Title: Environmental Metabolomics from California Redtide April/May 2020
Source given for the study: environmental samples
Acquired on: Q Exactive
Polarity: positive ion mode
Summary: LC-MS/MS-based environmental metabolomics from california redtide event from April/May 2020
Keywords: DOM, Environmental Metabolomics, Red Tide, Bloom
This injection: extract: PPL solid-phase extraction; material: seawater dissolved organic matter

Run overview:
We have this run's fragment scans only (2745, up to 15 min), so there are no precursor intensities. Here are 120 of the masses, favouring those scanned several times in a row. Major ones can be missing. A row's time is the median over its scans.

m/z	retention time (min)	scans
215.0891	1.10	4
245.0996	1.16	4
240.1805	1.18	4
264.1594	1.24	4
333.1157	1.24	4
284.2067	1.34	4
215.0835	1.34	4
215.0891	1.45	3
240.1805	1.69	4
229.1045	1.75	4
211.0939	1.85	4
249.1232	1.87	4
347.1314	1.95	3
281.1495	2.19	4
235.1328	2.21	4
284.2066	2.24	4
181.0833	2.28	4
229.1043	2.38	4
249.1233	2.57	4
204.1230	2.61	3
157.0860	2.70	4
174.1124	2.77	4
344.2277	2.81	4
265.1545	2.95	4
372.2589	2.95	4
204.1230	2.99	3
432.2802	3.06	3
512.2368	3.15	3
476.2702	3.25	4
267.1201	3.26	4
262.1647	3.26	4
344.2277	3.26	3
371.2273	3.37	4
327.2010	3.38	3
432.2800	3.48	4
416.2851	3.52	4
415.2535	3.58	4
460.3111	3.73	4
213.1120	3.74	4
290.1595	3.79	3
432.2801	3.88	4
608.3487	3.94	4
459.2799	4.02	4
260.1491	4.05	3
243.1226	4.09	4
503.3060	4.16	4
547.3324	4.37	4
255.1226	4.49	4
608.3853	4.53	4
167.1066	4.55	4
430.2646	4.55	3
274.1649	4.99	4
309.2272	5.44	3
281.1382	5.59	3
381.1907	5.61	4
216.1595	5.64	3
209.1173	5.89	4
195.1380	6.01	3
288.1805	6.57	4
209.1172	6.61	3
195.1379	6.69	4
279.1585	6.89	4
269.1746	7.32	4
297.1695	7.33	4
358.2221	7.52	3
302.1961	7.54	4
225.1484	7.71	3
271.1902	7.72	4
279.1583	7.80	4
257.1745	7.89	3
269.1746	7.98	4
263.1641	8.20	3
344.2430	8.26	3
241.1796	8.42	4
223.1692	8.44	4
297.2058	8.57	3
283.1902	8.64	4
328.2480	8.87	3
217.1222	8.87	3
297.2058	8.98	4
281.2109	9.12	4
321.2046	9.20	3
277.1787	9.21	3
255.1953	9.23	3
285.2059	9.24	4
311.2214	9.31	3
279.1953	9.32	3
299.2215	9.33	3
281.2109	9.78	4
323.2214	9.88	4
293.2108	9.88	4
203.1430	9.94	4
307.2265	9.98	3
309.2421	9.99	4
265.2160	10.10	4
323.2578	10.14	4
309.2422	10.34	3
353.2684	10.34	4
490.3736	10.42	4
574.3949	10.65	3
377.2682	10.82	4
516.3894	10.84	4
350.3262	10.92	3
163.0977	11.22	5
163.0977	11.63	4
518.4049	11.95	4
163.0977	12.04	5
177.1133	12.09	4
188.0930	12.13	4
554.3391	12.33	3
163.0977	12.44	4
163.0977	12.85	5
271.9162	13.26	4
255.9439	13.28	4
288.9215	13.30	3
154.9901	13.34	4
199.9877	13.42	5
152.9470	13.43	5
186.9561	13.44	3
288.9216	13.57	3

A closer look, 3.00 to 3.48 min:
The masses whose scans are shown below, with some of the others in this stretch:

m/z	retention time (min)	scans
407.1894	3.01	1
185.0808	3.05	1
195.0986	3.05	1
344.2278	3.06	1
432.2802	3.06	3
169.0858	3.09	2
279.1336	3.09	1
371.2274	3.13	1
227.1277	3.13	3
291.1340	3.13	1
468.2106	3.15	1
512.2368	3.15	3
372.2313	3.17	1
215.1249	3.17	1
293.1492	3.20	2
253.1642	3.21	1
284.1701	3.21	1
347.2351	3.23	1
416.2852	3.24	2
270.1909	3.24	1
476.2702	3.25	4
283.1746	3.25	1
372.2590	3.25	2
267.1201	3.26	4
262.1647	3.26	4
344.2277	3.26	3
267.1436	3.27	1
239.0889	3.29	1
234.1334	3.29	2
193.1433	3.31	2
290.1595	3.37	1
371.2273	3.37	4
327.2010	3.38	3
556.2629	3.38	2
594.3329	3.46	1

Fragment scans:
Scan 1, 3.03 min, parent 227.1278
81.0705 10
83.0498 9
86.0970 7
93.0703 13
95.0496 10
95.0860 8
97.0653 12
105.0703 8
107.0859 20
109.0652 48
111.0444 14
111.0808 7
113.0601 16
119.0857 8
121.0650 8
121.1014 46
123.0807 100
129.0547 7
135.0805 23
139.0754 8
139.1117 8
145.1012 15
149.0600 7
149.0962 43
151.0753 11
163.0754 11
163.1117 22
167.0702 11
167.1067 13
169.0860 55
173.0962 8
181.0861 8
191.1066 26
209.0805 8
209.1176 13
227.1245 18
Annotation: The ion is C12H19O4+. (p = 1.00).
Peaks: 209.1176: C12H17O3+ (loss of H2O); 191.1066: C12H15O2+ (loss of 2 H2O); 181.0861: C10H13O3+ (loss of C2H6O); 173.0962: C12H13O+ (loss of 3 H2O); 169.0860: C9H13O3+ (loss of C3H6O); 167.1067: C10H15O2+ (loss of C2H4O2); 167.0702: C9H11O3+ (loss of C3H8O); 163.1117: C11H15O+ (loss of CH2O2 + H2O); 163.0754: C10H11O2+; 151.0753: C9H11O2+ (loss of C3H8O2); 149.0600: C9H9O2+; 145.1012: C11H13+; 139.1117: C9H15O+ (loss of C3H4O3); 139.0754: C8H11O2+ (loss of C4H8O2); 129.0547: C6H9O3+ (loss of C6H10O); 121.0650: C8H9O+; 119.0857: C9H11+; 113.0601: C6H9O2+; 111.0808: C7H11O+; 111.0444: C6H7O2+; 109.0652: C7H9O+; 107.0859: C8H11+; 105.0703: C8H9+; 97.0653: C6H9O+; 95.0860: C7H11+; 95.0496: C6H7O+; 93.0703: C7H9+; 83.0498: C5H7O+; 81.0705: C6H9+

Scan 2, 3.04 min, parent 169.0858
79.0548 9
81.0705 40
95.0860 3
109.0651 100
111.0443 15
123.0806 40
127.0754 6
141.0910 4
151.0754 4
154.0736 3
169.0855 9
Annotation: The ion is C9H13O3+. (p = 1.00).
Peaks: 169.0855: precursor; 127.0754: C7H11O2+ (loss of C2H2O); 111.0443: C6H7O2+ (loss of C3H6O); 109.0651: C7H9O+ (loss of C2H4O2); 81.0705: C6H9+ (loss of C3H4O3); 79.0548: C6H7+ (loss of C3H6O3)

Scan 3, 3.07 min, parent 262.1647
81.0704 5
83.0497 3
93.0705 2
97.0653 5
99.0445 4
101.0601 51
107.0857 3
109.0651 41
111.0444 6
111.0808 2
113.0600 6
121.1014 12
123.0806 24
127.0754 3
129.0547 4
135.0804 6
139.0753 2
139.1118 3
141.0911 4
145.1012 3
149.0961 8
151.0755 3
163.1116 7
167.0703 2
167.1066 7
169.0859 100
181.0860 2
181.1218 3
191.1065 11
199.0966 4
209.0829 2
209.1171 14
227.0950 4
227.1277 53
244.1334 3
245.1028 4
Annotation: Ion C12H24NO5+, likely [M+NH4]+ of C12H20O5; structure open. (p = 0.99).
Peaks: 227.1277: C12H19O4+ (loss of H2O + NH3); 209.1171: C12H17O3+ (loss of 2 H2O + NH3); 199.0966: C10H15O4+; 191.1065: C12H15O2+; 169.0859: C9H13O3+; 167.1066: C10H15O2+; 163.1116: C11H15O+; 129.0547: C6H9O3+; 113.0600: C6H9O2+; 111.0444: C6H7O2+; 109.0651: C7H9O+; 101.0601: C5H9O2+; 99.0445: C5H7O2+; 97.0653: C6H9O+; 81.0704: C6H9+

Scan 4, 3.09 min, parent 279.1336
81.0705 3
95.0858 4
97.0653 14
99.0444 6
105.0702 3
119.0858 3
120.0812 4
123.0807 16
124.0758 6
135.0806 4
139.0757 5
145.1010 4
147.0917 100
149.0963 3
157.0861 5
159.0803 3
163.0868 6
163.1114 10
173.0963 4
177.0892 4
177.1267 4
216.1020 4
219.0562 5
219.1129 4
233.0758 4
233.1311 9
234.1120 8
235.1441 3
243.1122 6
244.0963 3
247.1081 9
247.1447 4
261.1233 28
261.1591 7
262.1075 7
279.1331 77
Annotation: Ion C14H19N2O4+, likely [M+H]+ of C14H18N2O4; structure open. (p = 0.78).
Peaks: 279.1331: precursor; 262.1075: C14H16NO4+ (loss of NH3); 261.1233: C14H17N2O3+ (loss of H2O); 247.1081: C13H15N2O3+ (loss of CH4O); 219.1129: C12H15N2O2+ (loss of C2H4O2); 216.1020: C13H14NO2+ (loss of CH5NO2); 163.1114: C11H15O+; 163.0868: C9H11N2O+; 157.0861: C8H13O3+; 147.0917: C9H11N2+; 139.0757: C8H11O2+; 124.0758: C7H10NO+; 99.0444: C5H7O2+; 97.0653: C6H9O+
Possible structures for C14H18N2O4 [M+H]+ (probability): alpha-ribazole, Cc1cc2ncn(C3OC(CO)C(O)C3O)c2cc1C, p=0.17; something else, p=0.83

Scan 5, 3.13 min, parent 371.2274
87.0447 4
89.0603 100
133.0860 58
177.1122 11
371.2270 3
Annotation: The ion is C16H35O9+. (p = 0.99).
Peaks: 371.2270: precursor; 177.1122: C8H17O4+; 89.0603: C4H9O2+; 87.0447: C4H7O2+

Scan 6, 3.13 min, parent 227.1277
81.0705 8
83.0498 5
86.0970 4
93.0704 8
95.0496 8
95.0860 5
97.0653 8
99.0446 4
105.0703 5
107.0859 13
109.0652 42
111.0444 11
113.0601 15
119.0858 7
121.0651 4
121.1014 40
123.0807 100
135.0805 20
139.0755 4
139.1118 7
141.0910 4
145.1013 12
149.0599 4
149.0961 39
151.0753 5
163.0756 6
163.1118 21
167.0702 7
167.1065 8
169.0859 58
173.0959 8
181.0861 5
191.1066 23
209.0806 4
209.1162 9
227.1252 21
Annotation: The ion is C12H19O4+. (p = 1.00).
Peaks: 191.1066: C12H15O2+ (loss of 2 H2O); 181.0861: C10H13O3+ (loss of C2H6O); 173.0959: C12H13O+ (loss of 3 H2O); 169.0859: C9H13O3+ (loss of C3H6O); 167.1065: C10H15O2+ (loss of C2H4O2); 167.0702: C9H11O3+ (loss of C3H8O); 163.1118: C11H15O+ (loss of CH2O2 + H2O); 163.0756: C10H11O2+; 151.0753: C9H11O2+ (loss of C3H8O2); 149.0599: C9H9O2+; 145.1013: C11H13+; 139.1118: C9H15O+ (loss of C3H4O3); 121.0651: C8H9O+; 119.0858: C9H11+; 113.0601: C6H9O2+; 111.0444: C6H7O2+; 109.0652: C7H9O+; 107.0859: C8H11+; 105.0703: C8H9+; 97.0653: C6H9O+; 95.0860: C7H11+; 95.0496: C6H7O+; 93.0704: C7H9+; 83.0498: C5H7O+; 81.0705: C6H9+

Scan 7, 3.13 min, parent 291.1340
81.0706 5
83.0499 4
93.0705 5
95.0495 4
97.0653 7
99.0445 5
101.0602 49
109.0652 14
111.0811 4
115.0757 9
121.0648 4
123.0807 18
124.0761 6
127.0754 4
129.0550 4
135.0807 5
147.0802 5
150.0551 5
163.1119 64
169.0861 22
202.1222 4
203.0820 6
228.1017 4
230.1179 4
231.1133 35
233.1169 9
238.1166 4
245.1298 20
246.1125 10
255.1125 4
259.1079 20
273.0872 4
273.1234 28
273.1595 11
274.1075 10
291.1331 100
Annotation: The ion is C15H19N2O4+. (p = 0.99).
Peaks: 291.1331: precursor; 274.1075: C15H16NO4+ (loss of NH3); 273.1234: C15H17N2O3+ (loss of H2O); 259.1079: C14H15N2O3+ (loss of CH4O); 255.1125: C15H15N2O2+ (loss of 2 H2O); 246.1125: C14H16NO3+ (loss of CH3NO); 245.1298: C14H17N2O2+ (loss of CH2O2); 231.1133: C13H15N2O2+ (loss of C2H4O2); 230.1179: C14H16NO2+ (loss of CH3NO2); 228.1017: C14H14NO2+ (loss of CH5NO2); 203.0820: C11H11N2O2+ (loss of C4H8O2); 169.0861: C9H13O3+; 163.1119: C11H15O+; 150.0551: C8H8NO2+; 147.0802: C10H11O+; 129.0550: C6H9O3+; 127.0754: C7H11O2+; 124.0761: C7H10NO+; 121.0648: C8H9O+; 115.0757: C6H11O2+; 111.0811: C7H11O+; 109.0652: C7H9O+; 101.0602: C5H9O2+; 99.0445: C5H7O2+; 97.0653: C6H9O+; 95.0495: C6H7O+; 93.0705: C7H9+; 83.0499: C5H7O+; 81.0706: C6H9+

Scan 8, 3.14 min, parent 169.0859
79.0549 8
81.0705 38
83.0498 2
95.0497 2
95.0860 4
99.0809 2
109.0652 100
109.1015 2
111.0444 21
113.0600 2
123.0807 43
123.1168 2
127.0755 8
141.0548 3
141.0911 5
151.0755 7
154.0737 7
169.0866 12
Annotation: The ion is C9H13O3+. (p = 1.00).
Peaks: 169.0866: precursor; 151.0755: C9H11O2+ (loss of H2O); 141.0911: C8H13O2+ (loss of CO); 127.0755: C7H11O2+ (loss of C2H2O); 111.0444: C6H7O2+ (loss of C3H6O); 109.0652: C7H9O+ (loss of C2H4O2); 95.0860: C7H11+ (loss of C2H2O3); 81.0705: C6H9+ (loss of C3H4O3); 79.0549: C6H7+ (loss of C3H6O3)

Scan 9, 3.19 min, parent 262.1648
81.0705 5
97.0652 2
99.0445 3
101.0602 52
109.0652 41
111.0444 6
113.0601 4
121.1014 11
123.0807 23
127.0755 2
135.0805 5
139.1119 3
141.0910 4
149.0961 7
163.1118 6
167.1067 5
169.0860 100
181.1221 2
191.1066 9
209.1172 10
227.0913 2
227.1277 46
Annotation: Ion C12H24NO5+, likely [M+NH4]+ of C12H20O5; structure open. (p = 0.95).
Peaks: 227.1277: C12H19O4+ (loss of H2O + NH3); 209.1172: C12H17O3+ (loss of 2 H2O + NH3); 191.1066: C12H15O2+; 169.0860: C9H13O3+; 167.1067: C10H15O2+; 163.1118: C11H15O+; 113.0601: C6H9O2+; 111.0444: C6H7O2+; 109.0652: C7H9O+; 101.0602: C5H9O2+; 81.0705: C6H9+

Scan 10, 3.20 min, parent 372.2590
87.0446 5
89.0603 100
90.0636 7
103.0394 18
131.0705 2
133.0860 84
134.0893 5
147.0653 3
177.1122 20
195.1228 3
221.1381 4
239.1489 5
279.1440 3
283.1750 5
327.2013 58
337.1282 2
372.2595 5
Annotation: Ion C16H38NO8+, likely [M+NH4]+ of C16H34O8; structure open. (p = 0.95). Likely class: Organooxygen compounds.
Peaks: 372.2595: precursor; 327.2013: C14H31O8+ (loss of C2H7N); 283.1750: C12H27O7+ (loss of C4H11NO); 239.1489: C10H23O6+; 177.1122: C8H17O4+; 103.0394: C4H7O3+; 89.0603: C4H9O2+; 87.0446: C4H7O2+
Possible structures for C16H34O8 [M+NH4]+ (probability): CCOCCOCCOCCOCCOCCOCCOCCO, p=0.20; something else, p=0.80

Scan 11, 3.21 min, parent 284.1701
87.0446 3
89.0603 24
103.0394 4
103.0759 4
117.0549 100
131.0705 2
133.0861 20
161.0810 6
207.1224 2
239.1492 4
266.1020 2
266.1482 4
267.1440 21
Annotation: [M+NH4]+ of C11H22O7; best candidate, uncertain: COC(=O)COCCOCCOCCOCCO. (p = 0.69). Likely class: Carboxylic acids and derivatives.
Peaks: 267.1440: C11H23O7+ (loss of NH3); 239.1492: C10H23O6+ (loss of CH3NO); 117.0549: C5H9O3+; 103.0394: C4H7O3+; 89.0603: C4H9O2+
Possible structures for C11H22O7 [M+NH4]+ (probability): COC(=O)COCCOCCOCCOCCO, p=0.69; something else, p=0.31

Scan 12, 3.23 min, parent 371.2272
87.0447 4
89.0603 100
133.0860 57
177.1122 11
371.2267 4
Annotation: The ion is C16H35O9+. (p = 0.99). Likely class: Organooxygen compounds.
Peaks: 371.2267: precursor; 177.1122: C8H17O4+; 89.0603: C4H9O2+; 87.0447: C4H7O2+

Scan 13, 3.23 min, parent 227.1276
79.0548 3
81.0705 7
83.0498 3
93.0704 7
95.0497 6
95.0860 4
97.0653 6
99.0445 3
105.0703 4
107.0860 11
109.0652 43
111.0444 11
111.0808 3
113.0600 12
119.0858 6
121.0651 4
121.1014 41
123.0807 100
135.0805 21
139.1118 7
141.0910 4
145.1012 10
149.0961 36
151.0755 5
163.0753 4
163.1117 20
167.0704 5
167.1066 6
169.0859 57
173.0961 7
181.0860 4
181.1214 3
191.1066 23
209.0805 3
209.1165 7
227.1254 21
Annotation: The ion is C12H19O4+. (p = 1.00).
Peaks: 191.1066: C12H15O2+ (loss of 2 H2O); 173.0961: C12H13O+ (loss of 3 H2O); 169.0859: C9H13O3+ (loss of C3H6O); 167.1066: C10H15O2+ (loss of C2H4O2); 167.0704: C9H11O3+ (loss of C3H8O); 163.1117: C11H15O+ (loss of CH2O2 + H2O); 151.0755: C9H11O2+ (loss of C3H8O2); 145.1012: C11H13+; 139.1118: C9H15O+ (loss of C3H4O3); 119.0858: C9H11+; 113.0600: C6H9O2+; 111.0444: C6H7O2+; 109.0652: C7H9O+; 107.0860: C8H11+; 105.0703: C8H9+; 97.0653: C6H9O+; 95.0860: C7H11+; 95.0497: C6H7O+; 93.0704: C7H9+; 81.0705: C6H9+

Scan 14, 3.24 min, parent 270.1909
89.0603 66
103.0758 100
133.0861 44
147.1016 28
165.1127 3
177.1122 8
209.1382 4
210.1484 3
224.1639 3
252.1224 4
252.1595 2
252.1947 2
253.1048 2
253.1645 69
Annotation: Best structure, with high confidence: 2,5,8,11,14-Pentaoxahexadecan-16-ol, COCCOCCOCCOCCOCCO (C11H24O6, [M+NH4]+). (p = 0.95). Likely class: Organooxygen compounds.
Peaks: 253.1645: C11H25O6+ (loss of NH3); 177.1122: C8H17O4+; 147.1016: C7H15O3+ from *CCOCCOCCOC; 103.0758: C5H11O2+ from *CCOCCOC; 89.0603: C4H9O2+
Possible structures for C11H24O6 [M+NH4]+ (probability): 2,5,8,11,14-Pentaoxahexadecan-16-ol, COCCOCCOCCOCCOCCO, p=0.95; something else, p=0.05

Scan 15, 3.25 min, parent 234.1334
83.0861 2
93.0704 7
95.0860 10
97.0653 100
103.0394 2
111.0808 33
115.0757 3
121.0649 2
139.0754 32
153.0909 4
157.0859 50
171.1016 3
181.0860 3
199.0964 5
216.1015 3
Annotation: The ion is C10H20NO5+. (p = 1.00). Likely class: Lactones.
Peaks: 199.0964: C10H15O4+ (loss of H2O + NH3); 157.0859: C8H13O3+ (loss of C2H7NO2); 139.0754: C8H11O2+; 111.0808: C7H11O+; 97.0653: C6H9O+; 95.0860: C7H11+; 93.0704: C7H9+

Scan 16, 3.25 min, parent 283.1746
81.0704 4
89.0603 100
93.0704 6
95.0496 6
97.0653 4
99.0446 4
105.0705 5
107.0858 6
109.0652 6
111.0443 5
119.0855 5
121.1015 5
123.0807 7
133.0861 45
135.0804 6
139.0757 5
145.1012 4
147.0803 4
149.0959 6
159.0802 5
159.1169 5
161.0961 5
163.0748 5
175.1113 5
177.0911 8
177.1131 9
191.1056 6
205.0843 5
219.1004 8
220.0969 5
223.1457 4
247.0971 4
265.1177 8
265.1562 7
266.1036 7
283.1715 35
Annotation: The ion is C12H27O7+. May be an in-source fragment. (p = 0.97).
Peaks: 177.1131: C8H17O4+; 147.0803: C10H11O+; 145.1012: C11H13+; 139.0757: C8H11O2+; 119.0855: C9H11+; 111.0443: C6H7O2+; 109.0652: C7H9O+; 107.0858: C8H11+; 105.0705: C8H9+; 99.0446: C5H7O2+; 97.0653: C6H9O+; 95.0496: C6H7O+; 93.0704: C7H9+; 89.0603: C4H9O2+; 81.0704: C6H9+

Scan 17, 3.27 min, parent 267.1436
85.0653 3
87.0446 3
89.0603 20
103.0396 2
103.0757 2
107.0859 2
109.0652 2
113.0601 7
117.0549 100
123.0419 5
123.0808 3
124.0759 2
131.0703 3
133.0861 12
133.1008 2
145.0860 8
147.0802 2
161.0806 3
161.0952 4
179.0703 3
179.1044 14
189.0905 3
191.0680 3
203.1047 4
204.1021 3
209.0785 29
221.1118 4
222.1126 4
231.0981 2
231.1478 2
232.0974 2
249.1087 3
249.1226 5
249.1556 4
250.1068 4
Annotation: Elutes with scan 11, and together they fit one molecule, C11H22O7, as [M+NH4]+ there and [M+H]+ here. The ion is then C11H23O7+.
Peaks: 145.0860: C7H13O3+; 117.0549: C5H9O3+; 113.0601: C6H9O2+; 89.0603: C4H9O2+

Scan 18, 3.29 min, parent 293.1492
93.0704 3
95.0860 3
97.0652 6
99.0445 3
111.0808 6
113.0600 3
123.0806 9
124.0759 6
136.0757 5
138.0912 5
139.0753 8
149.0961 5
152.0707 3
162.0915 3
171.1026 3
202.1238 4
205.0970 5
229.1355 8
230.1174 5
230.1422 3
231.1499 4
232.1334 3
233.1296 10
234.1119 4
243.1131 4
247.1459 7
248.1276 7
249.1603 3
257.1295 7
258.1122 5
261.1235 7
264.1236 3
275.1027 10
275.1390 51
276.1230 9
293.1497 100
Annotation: Ion C15H21N2O4+, likely [M+H]+ of C15H20N2O4; structure open. (p = 0.82).
Peaks: 293.1497: precursor; 276.1230: C15H18NO4+ (loss of NH3); 275.1390: C15H19N2O3+ (loss of H2O); 264.1236: C14H18NO4+ (loss of CH3N); 261.1235: C14H17N2O3+ (loss of CH4O); 257.1295: C15H17N2O2+ (loss of 2 H2O); 249.1603: C14H21N2O2+ (loss of CO2); 243.1131: C14H15N2O2+; 233.1296: C13H17N2O2+ (loss of C2H4O2); 232.1334: C14H18NO2+ (loss of CH3NO2); 231.1499: C14H19N2O+ (loss of CH2O3); 230.1174: C14H16NO2+ (loss of CH5NO2); 205.0970: C11H13N2O2+ (loss of C4H8O2); 202.1238: C13H16NO+ (loss of C2H5NO3); 171.1026: C9H15O3+; 162.0915: C10H12NO+; 152.0707: C8H10NO2+; 139.0753: C8H11O2+; 138.0912: C8H12NO+; 136.0757: C8H10NO+; 124.0759: C7H10NO+; 113.0600: C6H9O2+; 111.0808: C7H11O+; 99.0445: C5H7O2+; 97.0652: C6H9O+; 95.0860: C7H11+; 93.0704: C7H9+
Possible structures for C15H20N2O4 [M+H]+ (probability): Epiderstatin, CC1CC(C)C(O)=NC1=CC(=O)CC1CC(=O)N=C(O)C1, p=0.14; something else, p=0.86

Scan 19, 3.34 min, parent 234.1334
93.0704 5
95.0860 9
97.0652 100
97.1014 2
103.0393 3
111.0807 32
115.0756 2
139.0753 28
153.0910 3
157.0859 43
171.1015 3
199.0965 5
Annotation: Ion C10H20NO5+, likely [M+NH4]+ of C10H16O5; structure open. (p = 0.97).
Peaks: 199.0965: C10H15O4+ (loss of H2O + NH3); 157.0859: C8H13O3+ (loss of C2H7NO2); 139.0753: C8H11O2+; 111.0807: C7H11O+; 97.0652: C6H9O+; 95.0860: C7H11+; 93.0704: C7H9+

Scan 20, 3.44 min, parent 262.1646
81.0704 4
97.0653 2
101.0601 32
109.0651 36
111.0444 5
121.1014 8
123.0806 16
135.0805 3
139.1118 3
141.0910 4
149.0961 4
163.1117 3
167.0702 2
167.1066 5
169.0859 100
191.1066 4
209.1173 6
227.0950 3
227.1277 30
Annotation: Ion C12H24NO5+, likely [M+NH4]+ of C12H20O5; structure open. (p = 0.96).
Peaks: 227.1277: C12H19O4+ (loss of H2O + NH3); 209.1173: C12H17O3+ (loss of 2 H2O + NH3); 191.1066: C12H15O2+; 169.0859: C9H13O3+; 167.1066: C10H15O2+; 111.0444: C6H7O2+; 109.0651: C7H9O+; 101.0601: C5H9O2+

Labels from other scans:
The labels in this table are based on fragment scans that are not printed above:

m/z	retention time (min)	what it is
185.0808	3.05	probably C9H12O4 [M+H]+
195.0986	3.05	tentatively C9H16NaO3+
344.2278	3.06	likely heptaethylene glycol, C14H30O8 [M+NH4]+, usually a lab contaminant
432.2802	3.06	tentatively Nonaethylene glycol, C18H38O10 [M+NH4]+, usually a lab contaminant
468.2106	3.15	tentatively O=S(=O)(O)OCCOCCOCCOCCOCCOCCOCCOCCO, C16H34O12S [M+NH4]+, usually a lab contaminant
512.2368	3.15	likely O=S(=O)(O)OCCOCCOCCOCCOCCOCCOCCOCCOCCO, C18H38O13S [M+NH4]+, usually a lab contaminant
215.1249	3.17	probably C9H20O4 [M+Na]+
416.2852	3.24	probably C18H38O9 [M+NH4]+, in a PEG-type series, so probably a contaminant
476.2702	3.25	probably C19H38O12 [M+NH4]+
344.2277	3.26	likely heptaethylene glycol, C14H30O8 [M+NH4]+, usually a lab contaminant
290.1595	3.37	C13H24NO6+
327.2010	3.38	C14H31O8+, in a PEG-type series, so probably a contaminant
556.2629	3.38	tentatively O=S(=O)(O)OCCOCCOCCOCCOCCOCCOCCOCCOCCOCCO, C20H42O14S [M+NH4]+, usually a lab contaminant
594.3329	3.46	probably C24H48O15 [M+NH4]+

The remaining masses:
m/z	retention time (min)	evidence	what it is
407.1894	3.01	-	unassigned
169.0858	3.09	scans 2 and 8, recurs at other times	C9H13O3+ (perhaps background, or a peak's tail)
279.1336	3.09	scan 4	probably C14H18N2O4 [M+H]+
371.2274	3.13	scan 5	C16H35O9+, in a PEG-type series, so probably a contaminant
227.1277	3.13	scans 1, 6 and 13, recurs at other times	C12H19O4+ (perhaps background, or a peak's tail)
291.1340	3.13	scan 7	C15H19N2O4+
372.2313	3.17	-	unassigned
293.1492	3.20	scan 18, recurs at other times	probably C15H20N2O4 [M+H]+ (perhaps background, or a peak's tail)
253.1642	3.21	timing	probably [M+H]+ of the molecule that gives 270.1909 (2,5,8,11,14-Pentaoxahexadecan-16-ol), usually a lab contaminant
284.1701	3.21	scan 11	tentatively COC(=O)COCCOCCOCCOCCO, C11H22O7 [M+NH4]+, usually a lab contaminant
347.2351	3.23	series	probably an ethoxylated polymer, in a series with steps of C2H4O
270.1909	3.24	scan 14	2,5,8,11,14-Pentaoxahexadecan-16-ol, C11H24O6 [M+NH4]+, usually a lab contaminant
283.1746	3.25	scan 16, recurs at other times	C12H27O7+ (perhaps background, or a peak's tail)
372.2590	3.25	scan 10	probably C16H34O8 [M+NH4]+, in a PEG-type series, so probably a contaminant
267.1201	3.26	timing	probably [M+Na]+ of the molecule that gives 262.1647 (C12H20O5)
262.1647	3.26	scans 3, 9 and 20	probably C12H20O5 [M+NH4]+
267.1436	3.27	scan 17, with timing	probably [M+H]+ of the molecule that gives 284.1701 (tentatively COC(=O)COCCOCCOCCOCCO), usually a lab contaminant
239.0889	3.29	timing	probably [M+Na]+ of the molecule that gives 234.1334 (C10H16O5)
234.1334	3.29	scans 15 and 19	probably C10H16O5 [M+NH4]+
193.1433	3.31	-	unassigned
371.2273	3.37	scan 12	C16H35O9+, in a PEG-type series, so probably a contaminant

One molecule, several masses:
- At 3.21 min, 2 masses probably come from one molecule, tentatively COC(=O)COCCOCCOCCOCCO (C11H22O7), usually a lab contaminant: 284.1701 [M+NH4]+ and 267.1436 [M+H]+.
- At 3.24 min, 2 masses probably come from one molecule, 2,5,8,11,14-Pentaoxahexadecan-16-ol (C11H24O6), usually a lab contaminant: 270.1909 [M+NH4]+ and 253.1642 [M+H]+.
- At 3.26 min, 2 masses probably come from one molecule, C12H20O5: 262.1647 [M+NH4]+ and 267.1201 [M+Na]+.
- At 3.29 min, 2 masses probably come from one molecule, C10H16O5: 234.1334 [M+NH4]+ and 239.0889 [M+Na]+.